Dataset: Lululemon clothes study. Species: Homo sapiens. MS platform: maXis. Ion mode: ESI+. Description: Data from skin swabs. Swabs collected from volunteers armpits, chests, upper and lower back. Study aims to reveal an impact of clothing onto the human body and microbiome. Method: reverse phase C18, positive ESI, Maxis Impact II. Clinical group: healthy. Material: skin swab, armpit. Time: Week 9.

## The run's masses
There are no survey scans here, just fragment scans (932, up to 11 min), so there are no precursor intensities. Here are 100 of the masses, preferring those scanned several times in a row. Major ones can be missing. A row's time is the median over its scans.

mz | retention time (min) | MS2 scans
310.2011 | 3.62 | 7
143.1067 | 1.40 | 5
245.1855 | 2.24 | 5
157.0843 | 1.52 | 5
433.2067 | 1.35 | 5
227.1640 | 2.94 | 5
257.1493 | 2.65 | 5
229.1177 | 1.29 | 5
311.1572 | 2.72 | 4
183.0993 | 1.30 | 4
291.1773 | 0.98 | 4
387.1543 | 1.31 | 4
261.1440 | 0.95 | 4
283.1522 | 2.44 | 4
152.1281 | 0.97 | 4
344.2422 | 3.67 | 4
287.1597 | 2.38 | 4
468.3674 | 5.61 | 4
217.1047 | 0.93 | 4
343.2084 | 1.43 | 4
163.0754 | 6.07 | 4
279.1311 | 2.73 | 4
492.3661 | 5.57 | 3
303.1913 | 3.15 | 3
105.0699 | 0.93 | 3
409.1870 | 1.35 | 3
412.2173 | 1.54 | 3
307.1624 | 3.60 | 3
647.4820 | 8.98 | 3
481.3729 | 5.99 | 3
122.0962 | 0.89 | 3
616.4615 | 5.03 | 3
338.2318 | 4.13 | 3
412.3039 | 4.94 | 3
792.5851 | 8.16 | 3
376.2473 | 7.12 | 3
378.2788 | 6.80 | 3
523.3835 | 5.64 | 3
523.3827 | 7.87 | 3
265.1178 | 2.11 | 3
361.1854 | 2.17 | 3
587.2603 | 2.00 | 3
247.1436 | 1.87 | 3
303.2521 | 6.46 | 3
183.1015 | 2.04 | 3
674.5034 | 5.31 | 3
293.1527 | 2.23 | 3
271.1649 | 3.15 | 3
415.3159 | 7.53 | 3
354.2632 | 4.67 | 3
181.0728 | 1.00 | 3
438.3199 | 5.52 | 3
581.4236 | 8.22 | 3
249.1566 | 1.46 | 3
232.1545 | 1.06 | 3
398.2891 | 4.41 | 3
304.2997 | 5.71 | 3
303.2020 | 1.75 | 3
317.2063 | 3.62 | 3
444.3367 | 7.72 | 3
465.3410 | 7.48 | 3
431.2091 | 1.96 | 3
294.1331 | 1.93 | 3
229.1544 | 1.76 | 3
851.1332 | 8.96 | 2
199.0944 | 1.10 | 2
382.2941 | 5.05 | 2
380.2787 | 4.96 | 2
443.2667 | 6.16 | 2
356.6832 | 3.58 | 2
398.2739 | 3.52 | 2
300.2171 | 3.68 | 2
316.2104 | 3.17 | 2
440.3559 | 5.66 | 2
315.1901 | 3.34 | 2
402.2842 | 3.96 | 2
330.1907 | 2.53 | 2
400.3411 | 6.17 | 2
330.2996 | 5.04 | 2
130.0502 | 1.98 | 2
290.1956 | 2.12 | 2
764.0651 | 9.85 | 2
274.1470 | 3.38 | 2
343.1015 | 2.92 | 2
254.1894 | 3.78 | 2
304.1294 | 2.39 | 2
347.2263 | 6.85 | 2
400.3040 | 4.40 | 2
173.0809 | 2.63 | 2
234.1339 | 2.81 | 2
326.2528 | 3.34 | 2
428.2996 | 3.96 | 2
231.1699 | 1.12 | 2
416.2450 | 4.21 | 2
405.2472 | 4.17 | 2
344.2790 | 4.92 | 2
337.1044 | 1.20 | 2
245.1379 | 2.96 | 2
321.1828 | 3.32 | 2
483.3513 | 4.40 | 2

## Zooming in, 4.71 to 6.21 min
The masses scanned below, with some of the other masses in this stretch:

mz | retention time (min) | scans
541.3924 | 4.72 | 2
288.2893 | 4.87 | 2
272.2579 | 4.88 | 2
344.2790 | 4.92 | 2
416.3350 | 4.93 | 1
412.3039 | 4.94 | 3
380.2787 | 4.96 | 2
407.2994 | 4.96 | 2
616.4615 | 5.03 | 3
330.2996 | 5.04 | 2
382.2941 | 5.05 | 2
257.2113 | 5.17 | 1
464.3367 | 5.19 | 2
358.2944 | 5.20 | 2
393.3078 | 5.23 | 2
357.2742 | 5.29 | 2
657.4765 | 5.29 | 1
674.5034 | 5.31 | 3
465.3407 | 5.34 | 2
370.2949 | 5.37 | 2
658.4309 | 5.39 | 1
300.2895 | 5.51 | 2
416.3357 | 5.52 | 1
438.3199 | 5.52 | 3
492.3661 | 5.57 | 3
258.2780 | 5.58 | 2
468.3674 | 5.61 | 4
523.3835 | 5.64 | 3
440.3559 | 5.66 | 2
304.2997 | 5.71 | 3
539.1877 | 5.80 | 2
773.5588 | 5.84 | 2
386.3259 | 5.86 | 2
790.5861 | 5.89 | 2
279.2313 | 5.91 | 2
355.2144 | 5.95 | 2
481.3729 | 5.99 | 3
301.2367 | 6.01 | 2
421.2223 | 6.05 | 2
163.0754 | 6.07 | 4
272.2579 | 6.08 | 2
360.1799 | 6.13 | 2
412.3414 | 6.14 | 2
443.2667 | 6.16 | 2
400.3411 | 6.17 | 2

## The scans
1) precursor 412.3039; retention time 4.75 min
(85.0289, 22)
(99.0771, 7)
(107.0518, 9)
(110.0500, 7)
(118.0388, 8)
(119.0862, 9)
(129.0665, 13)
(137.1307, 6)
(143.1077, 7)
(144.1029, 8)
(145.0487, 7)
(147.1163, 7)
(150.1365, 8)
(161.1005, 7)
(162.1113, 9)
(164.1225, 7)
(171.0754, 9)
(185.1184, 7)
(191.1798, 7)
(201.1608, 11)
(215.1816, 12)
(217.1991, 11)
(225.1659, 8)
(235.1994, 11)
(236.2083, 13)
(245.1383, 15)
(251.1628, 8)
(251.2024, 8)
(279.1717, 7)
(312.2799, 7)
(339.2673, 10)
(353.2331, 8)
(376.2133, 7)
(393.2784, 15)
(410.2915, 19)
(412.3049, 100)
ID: Level 3: CAR 16:2;O | C23H41NO5 | [M+H]+.
Peak assignments: 412.3049 C23H42NO5+ precursor | 353.2331 C20H33O5+ (C3H9N lost) | 251.2024 C16H27O2+ | 251.1628 C15H23O3+ | 245.1383 C12H21O5+ | 225.1659 C17H21+ | 215.1816 C16H23+ | 191.1798 C14H23+ | 185.1184 C10H17O3+ | 162.1113 C7H16NO3+ | 147.1163 C11H15+ | 145.0487 C6H9O4+ | 144.1029 C7H14NO2+ | 143.1077 C8H15O2+ | 137.1307 C10H17+ | 119.0862 C9H11+ | 85.0289 C4H5O2+

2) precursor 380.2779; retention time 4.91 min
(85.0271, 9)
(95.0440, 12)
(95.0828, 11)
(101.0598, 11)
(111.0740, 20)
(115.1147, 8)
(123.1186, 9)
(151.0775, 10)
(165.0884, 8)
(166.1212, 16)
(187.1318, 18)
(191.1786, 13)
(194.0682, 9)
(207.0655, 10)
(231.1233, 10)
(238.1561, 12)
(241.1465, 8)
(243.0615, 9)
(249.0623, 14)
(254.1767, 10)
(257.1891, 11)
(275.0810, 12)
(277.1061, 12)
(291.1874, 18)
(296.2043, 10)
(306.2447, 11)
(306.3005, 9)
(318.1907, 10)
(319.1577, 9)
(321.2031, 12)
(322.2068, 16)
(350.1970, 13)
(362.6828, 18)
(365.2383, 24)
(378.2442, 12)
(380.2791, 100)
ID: Tentative composition C22H38NO4+. A better scan would help confirm this.

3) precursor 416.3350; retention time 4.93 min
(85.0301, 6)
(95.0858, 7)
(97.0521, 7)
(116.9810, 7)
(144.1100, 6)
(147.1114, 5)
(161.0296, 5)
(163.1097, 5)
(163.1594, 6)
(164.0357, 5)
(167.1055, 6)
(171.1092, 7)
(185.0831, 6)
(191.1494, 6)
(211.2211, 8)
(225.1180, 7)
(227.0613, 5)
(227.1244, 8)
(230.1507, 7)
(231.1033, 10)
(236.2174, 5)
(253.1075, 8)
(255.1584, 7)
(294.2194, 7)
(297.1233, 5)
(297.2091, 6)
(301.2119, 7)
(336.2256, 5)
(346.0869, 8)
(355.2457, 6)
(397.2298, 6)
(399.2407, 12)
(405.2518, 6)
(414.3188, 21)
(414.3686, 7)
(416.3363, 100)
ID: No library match. Formula: undetermined. By mass alone: 147.1114 C6H15N2O2+, 85.0301 C4H5O2+.

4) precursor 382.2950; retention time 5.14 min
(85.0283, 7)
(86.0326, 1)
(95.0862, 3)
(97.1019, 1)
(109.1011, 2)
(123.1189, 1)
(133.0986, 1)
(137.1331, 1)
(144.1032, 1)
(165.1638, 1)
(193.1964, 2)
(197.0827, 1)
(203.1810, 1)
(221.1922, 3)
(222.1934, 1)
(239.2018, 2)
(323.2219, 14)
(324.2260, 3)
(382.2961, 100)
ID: Fragments are those of a acylcarnitine. Mass fits CAR 15:2, C22H39NO4, as [M+H]+.
Peak assignments: 382.2961 C22H40NO4+ precursor | 323.2219 C19H31O4+ (C3H9N lost) | 239.2018 C15H27O2+ | 221.1922 C15H25O+ | 203.1810 C15H23+ | 197.0827 C10H13O4+ | 193.1964 C14H25+ | 165.1638 C12H21+ | 144.1032 C7H14NO2+ | 137.1331 C10H17+ | 109.1011 C8H13+ | 97.1019 C7H13+ | 95.0862 C7H11+ | 85.0283 C4H5O2+

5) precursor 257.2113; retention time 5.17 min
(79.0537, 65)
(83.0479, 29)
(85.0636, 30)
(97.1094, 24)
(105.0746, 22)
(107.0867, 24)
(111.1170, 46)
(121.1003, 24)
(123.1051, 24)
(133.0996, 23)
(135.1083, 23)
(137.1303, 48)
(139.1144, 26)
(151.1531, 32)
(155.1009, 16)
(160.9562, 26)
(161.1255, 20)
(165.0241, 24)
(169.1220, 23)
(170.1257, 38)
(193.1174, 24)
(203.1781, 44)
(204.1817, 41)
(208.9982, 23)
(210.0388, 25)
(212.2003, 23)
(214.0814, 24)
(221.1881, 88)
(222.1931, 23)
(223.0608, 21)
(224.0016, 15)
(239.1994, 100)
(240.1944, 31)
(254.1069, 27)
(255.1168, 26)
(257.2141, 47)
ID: Tentative composition C15H29O3+. Much of the strong signal is not assigned to this ion.

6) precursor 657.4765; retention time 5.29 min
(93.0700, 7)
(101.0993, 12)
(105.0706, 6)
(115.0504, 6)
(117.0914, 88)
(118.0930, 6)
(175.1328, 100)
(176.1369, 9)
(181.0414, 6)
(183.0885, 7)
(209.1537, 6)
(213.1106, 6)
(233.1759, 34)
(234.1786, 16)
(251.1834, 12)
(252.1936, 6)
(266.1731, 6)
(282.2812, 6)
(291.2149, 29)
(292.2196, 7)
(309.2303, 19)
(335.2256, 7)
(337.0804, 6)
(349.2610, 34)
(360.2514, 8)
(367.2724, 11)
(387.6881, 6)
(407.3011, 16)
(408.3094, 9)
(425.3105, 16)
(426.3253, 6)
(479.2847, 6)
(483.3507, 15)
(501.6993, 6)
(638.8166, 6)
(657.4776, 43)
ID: Likely PPG (11), CC(O)COC(C)COC(C)COC(C)COC(C)COC(C)COC(C)COC(C)COC(C)COC(C)COC(C)CO (C33H68O12, [M+H]+). Class: Organooxygen compounds.
Peak assignments: 657.4776 C33H69O12+ precursor | 483.3507 C24H51O9+ | 425.3105 C21H45O8+ | 407.3011 C21H43O7+ | 367.2724 C18H39O7+ | 349.2610 C18H37O6+ | 335.2256 C20H31O4+ | 309.2303 C15H33O6+ | 291.2149 C15H31O5+ | 251.1834 C12H27O5+ | 233.1759 C12H25O4+ | 213.1106 C11H17O4+ | 209.1537 C13H21O2+ | 183.0885 C6H15O6+ | 175.1328 C9H19O3+ | 117.0914 C6H13O2+ | 105.0706 C8H9+ | 93.0700 C7H9+
Ranked candidates for C33H68O12 [M+H]+: PPG (11), CC(O)COC(C)COC(C)COC(C)COC(C)COC(C)COC(C)COC(C)COC(C)COC(C)COC(C)CO: 0.75 | something else: 0.25

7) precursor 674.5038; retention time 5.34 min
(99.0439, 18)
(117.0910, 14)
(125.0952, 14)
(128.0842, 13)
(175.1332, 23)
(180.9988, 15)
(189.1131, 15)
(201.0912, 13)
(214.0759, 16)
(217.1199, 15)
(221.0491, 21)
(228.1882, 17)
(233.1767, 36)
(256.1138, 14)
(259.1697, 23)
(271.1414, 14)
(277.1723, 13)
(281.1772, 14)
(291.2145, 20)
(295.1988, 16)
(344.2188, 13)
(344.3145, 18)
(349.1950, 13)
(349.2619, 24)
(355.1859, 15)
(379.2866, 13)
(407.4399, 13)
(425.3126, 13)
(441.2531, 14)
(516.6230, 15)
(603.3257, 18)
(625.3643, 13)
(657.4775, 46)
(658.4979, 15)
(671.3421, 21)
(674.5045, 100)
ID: Elutes with scan 6, and together they fit one molecule, C33H68O12, as [M+H]+ there and [M+NH4]+ here. The ion is then C33H72NO12+.
Peak assignments: 674.5045 C33H72NO12+ precursor | 657.4775 C33H69O12+ (NH3 lost) | 425.3126 C21H45O8+ | 344.3145 C20H42NO3+ | 291.2145 C15H31O5+ | 259.1697 C17H23O2+ | 233.1767 C12H25O4+ | 217.1199 C14H17O2+ | 201.0912 C13H13O2+ | 189.1131 C9H17O4+ | 180.9988 C4H5O8+ | 175.1332 C9H19O3+ | 125.0952 C8H13O+ | 117.0910 C6H13O2+ | 99.0439 C5H7O2+

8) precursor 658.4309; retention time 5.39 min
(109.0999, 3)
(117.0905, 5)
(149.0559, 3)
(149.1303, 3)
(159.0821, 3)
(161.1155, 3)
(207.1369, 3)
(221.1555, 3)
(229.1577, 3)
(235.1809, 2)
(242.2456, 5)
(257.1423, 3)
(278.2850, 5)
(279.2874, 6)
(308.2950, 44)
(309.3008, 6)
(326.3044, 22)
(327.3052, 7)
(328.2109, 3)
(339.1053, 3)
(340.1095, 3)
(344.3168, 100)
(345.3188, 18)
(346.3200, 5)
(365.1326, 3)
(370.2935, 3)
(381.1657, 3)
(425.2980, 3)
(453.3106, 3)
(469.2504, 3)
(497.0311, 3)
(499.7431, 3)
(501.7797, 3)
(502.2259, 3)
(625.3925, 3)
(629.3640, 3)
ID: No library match. Formula candidates: C38H60NO8+ 0.20.

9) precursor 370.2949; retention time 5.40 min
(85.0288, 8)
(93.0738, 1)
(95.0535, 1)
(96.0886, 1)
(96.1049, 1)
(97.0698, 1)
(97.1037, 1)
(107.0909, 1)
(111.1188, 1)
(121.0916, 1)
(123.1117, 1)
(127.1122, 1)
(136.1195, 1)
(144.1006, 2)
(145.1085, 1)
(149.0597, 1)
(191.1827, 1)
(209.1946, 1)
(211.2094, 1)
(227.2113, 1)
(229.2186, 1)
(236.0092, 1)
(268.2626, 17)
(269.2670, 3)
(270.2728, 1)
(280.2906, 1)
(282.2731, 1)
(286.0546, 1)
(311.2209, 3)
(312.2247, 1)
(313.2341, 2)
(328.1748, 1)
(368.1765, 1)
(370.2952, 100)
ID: Level 3: CAR 14:1 | C21H39NO4 | [M+H]+.
Peak assignments: 370.2952 C21H40NO4+ precursor | 313.2341 C18H33O4+ (C3H7N lost) | 311.2209 C18H31O4+ (C3H9N lost) | 268.2626 C17H34NO+ | 229.2186 C14H29O2+ | 144.1006 C7H14NO2+ | 111.1188 C8H15+ | 85.0288 C4H5O2+

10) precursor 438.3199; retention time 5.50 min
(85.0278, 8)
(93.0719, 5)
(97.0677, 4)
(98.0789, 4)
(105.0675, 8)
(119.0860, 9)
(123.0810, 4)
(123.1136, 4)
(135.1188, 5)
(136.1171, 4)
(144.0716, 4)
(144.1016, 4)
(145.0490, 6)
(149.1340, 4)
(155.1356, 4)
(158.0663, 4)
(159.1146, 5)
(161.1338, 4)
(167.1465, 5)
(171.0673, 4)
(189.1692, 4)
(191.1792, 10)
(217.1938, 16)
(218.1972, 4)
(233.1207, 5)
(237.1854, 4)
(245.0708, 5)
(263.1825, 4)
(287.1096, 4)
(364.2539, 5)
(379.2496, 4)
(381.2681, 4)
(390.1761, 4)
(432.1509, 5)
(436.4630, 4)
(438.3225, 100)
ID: CAR 18:3;O, C25H43NO5, [M+H]+; acylcarnitine by its class-specific fragments.
Peak assignments: 438.3225 C25H44NO5+ precursor | 379.2496 C22H35O5+ (C3H9N lost) | 263.1825 C13H27O5+ | 237.1854 C15H25O2+ | 217.1938 C16H25+ | 191.1792 C14H23+ | 161.1338 C12H17+ | 149.1340 C11H17+ | 145.0490 C6H9O4+ | 144.1016 C7H14NO2+ | 135.1188 C10H15+ | 123.0810 C8H11O+ | 119.0860 C9H11+ | 85.0278 C4H5O2+

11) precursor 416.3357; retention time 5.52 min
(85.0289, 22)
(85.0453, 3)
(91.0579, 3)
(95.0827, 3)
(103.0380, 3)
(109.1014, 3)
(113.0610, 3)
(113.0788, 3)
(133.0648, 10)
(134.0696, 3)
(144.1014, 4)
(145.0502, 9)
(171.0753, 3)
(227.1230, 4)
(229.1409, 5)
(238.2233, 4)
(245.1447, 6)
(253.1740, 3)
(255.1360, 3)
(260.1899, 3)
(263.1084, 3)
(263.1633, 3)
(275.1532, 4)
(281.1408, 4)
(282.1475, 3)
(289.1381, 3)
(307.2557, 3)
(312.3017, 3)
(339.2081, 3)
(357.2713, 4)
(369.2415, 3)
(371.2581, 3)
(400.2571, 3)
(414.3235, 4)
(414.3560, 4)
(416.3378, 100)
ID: [M+H]+ of CAR 16:0;O, C23H45NO5 (rule-based lipid annotation).
Peak assignments: 416.3378 C23H46NO5+ precursor | 229.1409 C12H21O4+ | 145.0502 C6H9O4+ | 144.1014 C7H14NO2+ | 133.0648 C9H9O+ | 113.0610 C6H9O2+ | 109.1014 C8H13+ | 103.0380 C4H7O3+ | 85.0289 C4H5O2+

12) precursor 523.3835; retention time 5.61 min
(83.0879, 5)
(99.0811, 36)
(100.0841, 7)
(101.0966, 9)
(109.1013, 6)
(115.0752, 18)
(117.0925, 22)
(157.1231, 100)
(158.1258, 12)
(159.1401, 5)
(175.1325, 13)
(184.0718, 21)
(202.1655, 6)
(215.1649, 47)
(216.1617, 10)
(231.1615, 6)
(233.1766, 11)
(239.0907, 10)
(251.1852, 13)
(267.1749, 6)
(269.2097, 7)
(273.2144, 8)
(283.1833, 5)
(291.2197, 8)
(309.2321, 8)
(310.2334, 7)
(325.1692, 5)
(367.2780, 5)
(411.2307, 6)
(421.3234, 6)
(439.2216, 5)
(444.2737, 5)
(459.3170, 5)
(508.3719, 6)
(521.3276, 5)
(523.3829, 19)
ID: Ion C27H55O9+, likely [M+H]+ of C27H54O9; structure open. Class: Organooxygen compounds.
Peak assignments: 523.3829 C27H55O9+ precursor | 291.2197 C15H31O5+ | 269.2097 C16H29O3+ | 267.1749 C19H23O+ | 251.1852 C12H27O5+ | 239.0907 C12H15O5+ | 233.1766 C12H25O4+ | 231.1615 C12H23O4+ | 215.1649 C12H23O3+ | 175.1325 C9H19O3+ | 157.1231 C9H17O2+ | 117.0925 C6H13O2+ | 115.0752 C6H11O2+ | 109.1013 C8H13+ | 101.0966 C6H13O+ | 99.0811 C6H11O+
Ranked candidates for C27H54O9 [M+H]+: C=CCOCC(C)OCC(C)OCC(C)OCC(C)OCC(C)OCC(C)OCC(C)OCC(C)O (in silico): 0.14 | C=CCOC(C)COC(C)COC(C)COC(C)COC(C)COC(C)COC(C)COC(C)CO (in silico): 0.04 | something else: 0.82

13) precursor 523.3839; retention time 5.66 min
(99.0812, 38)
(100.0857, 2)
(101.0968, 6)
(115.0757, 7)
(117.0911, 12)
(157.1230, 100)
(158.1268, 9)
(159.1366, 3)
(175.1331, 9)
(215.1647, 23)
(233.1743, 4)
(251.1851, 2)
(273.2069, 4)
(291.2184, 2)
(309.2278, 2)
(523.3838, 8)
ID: Composition C27H55O9+; not identified further. Class: Organooxygen compounds.
Peak assignments: 523.3838 C27H55O9+ precursor | 273.2069 C15H29O4+ | 233.1743 C12H25O4+ | 215.1647 C12H23O3+ | 175.1331 C9H19O3+ | 157.1230 C9H17O2+ | 117.0911 C6H13O2+ | 115.0757 C6H11O2+ | 101.0968 C6H13O+ | 99.0812 C6H11O+

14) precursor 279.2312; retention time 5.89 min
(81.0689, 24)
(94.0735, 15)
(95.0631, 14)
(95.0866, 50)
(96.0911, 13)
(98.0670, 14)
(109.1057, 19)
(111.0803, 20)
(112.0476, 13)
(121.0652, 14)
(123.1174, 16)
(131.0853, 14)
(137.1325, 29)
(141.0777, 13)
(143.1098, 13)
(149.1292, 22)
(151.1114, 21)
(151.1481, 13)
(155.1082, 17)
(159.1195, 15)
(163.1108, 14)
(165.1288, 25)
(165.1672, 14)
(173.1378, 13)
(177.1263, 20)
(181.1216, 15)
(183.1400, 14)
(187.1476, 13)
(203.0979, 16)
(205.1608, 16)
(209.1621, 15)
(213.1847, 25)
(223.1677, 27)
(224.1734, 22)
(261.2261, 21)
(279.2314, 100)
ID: Composition C18H31O2+; not identified further.
Peak assignments: 279.2314 C18H31O2+ precursor | 223.1677 C14H23O2+ (C4H8 lost) | 213.1847 C13H25O2+ (C5H6 lost) | 205.1608 C14H21O+ (C4H10O lost) | 183.1400 C11H19O2+ (C7H12 lost) | 181.1216 C11H17O2+ (C7H14 lost) | 177.1263 C12H17O+ | 165.1288 C11H17O+ | 163.1108 C11H15O+ | 155.1082 C9H15O2+ | 151.1481 C11H19+ | 151.1114 C10H15O+ | 137.1325 C10H17+ | 131.0853 C10H11+ | 123.1174 C9H15+ | 121.0652 C8H9O+ | 111.0803 C7H11O+ | 95.0866 C7H11+ | 81.0689 C6H9+

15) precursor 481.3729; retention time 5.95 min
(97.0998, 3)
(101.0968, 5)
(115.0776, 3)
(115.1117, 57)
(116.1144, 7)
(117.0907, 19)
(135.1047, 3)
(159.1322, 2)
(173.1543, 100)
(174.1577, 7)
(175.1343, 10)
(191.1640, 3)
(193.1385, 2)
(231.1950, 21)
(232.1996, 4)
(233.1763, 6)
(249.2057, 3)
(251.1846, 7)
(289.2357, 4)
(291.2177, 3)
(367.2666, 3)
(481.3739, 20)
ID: Composition C25H53O8+; not identified further. Class: Organooxygen compounds.
Peak assignments: 481.3739 C25H53O8+ precursor | 251.1846 C12H27O5+ | 233.1763 C12H25O4+ | 231.1950 C13H27O3+ | 175.1343 C9H19O3+ | 173.1543 C10H21O2+ | 117.0907 C6H13O2+ | 115.1117 C7H15O+ | 101.0968 C6H13O+

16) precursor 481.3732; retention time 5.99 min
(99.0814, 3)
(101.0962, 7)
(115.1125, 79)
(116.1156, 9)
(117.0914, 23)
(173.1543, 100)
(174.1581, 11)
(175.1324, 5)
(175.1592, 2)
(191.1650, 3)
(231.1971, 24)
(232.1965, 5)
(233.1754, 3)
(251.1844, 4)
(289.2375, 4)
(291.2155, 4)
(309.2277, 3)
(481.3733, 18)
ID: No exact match. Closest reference: PPG (7), CC(O)COC(C)COC(C)COC(C)COC(C)COC(C)COC(C)CO ([M+H]+ 425.3109), shifted by +56.0626 (+C4H8). Likely C25H52O8, observed as [M+H]+. The link is tentative.
Peak assignments: 481.3733 C25H53O8+ precursor | 291.2155 C15H31O5+ | 289.2375 C16H33O4+ | 233.1754 C12H25O4+ | 231.1971 C13H27O3+ | 175.1324 C9H19O3+ | 173.1543 C10H21O2+ | 117.0914 C6H13O2+ | 115.1125 C7H15O+ | 101.0962 C6H13O+ | 99.0814 C6H11O+

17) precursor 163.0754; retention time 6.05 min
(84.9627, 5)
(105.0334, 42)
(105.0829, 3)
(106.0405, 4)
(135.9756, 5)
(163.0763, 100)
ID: Composition C10H11O2+; not identified further. May be an in-source fragment.
Peak assignments: 163.0763 C10H11O2+ precursor | 105.0334 C7H5O+ (C3H6O lost)

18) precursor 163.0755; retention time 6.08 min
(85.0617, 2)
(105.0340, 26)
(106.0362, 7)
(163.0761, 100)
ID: Composition C10H11O2+; not identified further. May be an in-source fragment.
Peak assignments: 163.0761 C10H11O2+ precursor | 105.0340 C7H5O+ (C3H6O lost)

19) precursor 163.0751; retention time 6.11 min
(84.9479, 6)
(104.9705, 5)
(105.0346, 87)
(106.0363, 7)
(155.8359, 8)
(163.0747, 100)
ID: Composition C10H11O2+; not identified further. May be an in-source fragment.
Peak assignments: 163.0747 C10H11O2+ precursor | 105.0346 C7H5O+ (C3H6O lost)

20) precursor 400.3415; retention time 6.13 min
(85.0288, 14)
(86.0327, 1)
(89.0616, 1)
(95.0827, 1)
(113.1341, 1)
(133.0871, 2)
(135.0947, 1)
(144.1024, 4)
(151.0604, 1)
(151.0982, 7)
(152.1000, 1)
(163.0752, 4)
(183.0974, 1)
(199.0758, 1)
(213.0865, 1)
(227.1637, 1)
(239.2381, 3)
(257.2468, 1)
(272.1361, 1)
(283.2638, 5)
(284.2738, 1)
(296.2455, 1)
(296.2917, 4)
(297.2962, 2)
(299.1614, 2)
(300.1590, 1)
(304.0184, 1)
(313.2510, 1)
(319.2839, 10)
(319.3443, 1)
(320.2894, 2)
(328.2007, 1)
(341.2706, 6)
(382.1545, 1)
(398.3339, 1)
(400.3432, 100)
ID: CAR 16:0, C23H45NO4, [M+H]+; acylcarnitine by its class-specific fragments.
Peak assignments: 400.3432 C23H46NO4+ precursor | 341.2706 C20H37O4+ (C3H9N lost) | 319.2839 C18H39O4+ (C5H7N lost) | 296.2917 C19H38NO+ | 283.2638 C18H35O2+ | 257.2468 C16H33O2+ | 239.2381 C16H31O+ | 227.1637 C13H23O3+ | 163.0752 C10H11O2+ | 151.0982 C6H15O4+ | 144.1024 C7H14NO2+ | 113.1341 C8H17+ | 85.0288 C4H5O2+

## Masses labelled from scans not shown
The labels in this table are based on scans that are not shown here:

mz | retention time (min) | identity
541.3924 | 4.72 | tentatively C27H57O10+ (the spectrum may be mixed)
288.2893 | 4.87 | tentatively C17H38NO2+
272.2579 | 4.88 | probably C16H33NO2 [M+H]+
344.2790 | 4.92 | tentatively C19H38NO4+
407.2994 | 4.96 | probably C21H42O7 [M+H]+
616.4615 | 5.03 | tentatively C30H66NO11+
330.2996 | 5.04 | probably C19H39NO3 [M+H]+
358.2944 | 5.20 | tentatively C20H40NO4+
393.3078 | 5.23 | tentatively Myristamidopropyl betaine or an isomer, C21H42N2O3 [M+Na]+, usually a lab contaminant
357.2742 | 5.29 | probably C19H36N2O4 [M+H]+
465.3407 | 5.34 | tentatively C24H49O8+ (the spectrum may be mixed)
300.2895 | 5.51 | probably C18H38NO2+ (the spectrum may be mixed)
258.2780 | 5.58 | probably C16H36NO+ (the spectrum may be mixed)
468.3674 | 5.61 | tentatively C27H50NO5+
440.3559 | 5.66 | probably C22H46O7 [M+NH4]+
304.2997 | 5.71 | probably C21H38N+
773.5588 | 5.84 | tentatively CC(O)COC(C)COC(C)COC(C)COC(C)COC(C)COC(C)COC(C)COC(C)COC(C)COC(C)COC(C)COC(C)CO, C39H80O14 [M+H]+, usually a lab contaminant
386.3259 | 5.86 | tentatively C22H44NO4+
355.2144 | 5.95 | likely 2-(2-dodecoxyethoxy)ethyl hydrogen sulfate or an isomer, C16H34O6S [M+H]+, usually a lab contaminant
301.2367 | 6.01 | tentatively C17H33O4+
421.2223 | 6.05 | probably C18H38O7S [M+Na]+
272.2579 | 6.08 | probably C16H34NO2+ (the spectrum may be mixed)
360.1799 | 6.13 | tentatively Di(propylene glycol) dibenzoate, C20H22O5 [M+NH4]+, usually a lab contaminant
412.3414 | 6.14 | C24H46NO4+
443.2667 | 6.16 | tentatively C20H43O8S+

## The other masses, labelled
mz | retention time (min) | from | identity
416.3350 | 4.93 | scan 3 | unassigned
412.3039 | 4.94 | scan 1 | CAR 16:2;O, C23H41NO5 [M+H]+
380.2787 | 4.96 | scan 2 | tentatively C22H38NO4+
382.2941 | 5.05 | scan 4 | CAR 15:2, C22H39NO4 [M+H]+
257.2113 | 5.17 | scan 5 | tentatively C15H29O3+ (the spectrum may be mixed)
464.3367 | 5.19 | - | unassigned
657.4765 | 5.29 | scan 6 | likely PPG (11), C33H68O12 [M+H]+, usually a lab contaminant
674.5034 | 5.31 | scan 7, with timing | probably [M+NH4]+ of the molecule that gives 657.4765 (likely PPG (11)), usually a lab contaminant
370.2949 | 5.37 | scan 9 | CAR 14:1, C21H39NO4 [M+H]+
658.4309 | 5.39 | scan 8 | unassigned
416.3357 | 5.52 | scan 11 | CAR 16:0;O, C23H45NO5 [M+H]+
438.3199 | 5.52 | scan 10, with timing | CAR 18:3;O, C25H43NO5 [M+H]+, though it may just be [M+Na]+ of the molecule that gives 416.3357 (CAR 16:0;O)
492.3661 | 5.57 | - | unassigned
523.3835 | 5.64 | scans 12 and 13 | probably C27H54O9 [M+H]+
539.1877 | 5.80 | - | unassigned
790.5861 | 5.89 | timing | probably [M+NH4]+ of the molecule that gives 773.5588 (C39H80O14), usually a lab contaminant
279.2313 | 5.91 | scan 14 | C18H31O2+
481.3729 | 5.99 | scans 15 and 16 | probably C25H52O8 [M+H]+
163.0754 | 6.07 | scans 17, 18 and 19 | C10H11O2+
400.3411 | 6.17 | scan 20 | CAR 16:0, C23H45NO4 [M+H]+

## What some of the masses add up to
- At 5.29 min, 2 masses probably come from one molecule, likely PPG (11) (C33H68O12), usually a lab contaminant: 657.4765 [M+H]+ and 674.5034 [M+NH4]+.
- At 5.84 min, 2 masses probably come from one molecule, tentatively CC(O)COC(C)COC(C)COC(C)COC(C)COC(C)COC(C)COC(C)COC(C)COC(C)COC(C)COC(C)COC(C)CO (C39H80O14), usually a lab contaminant: 773.5588 [M+H]+ and 790.5861 [M+NH4]+.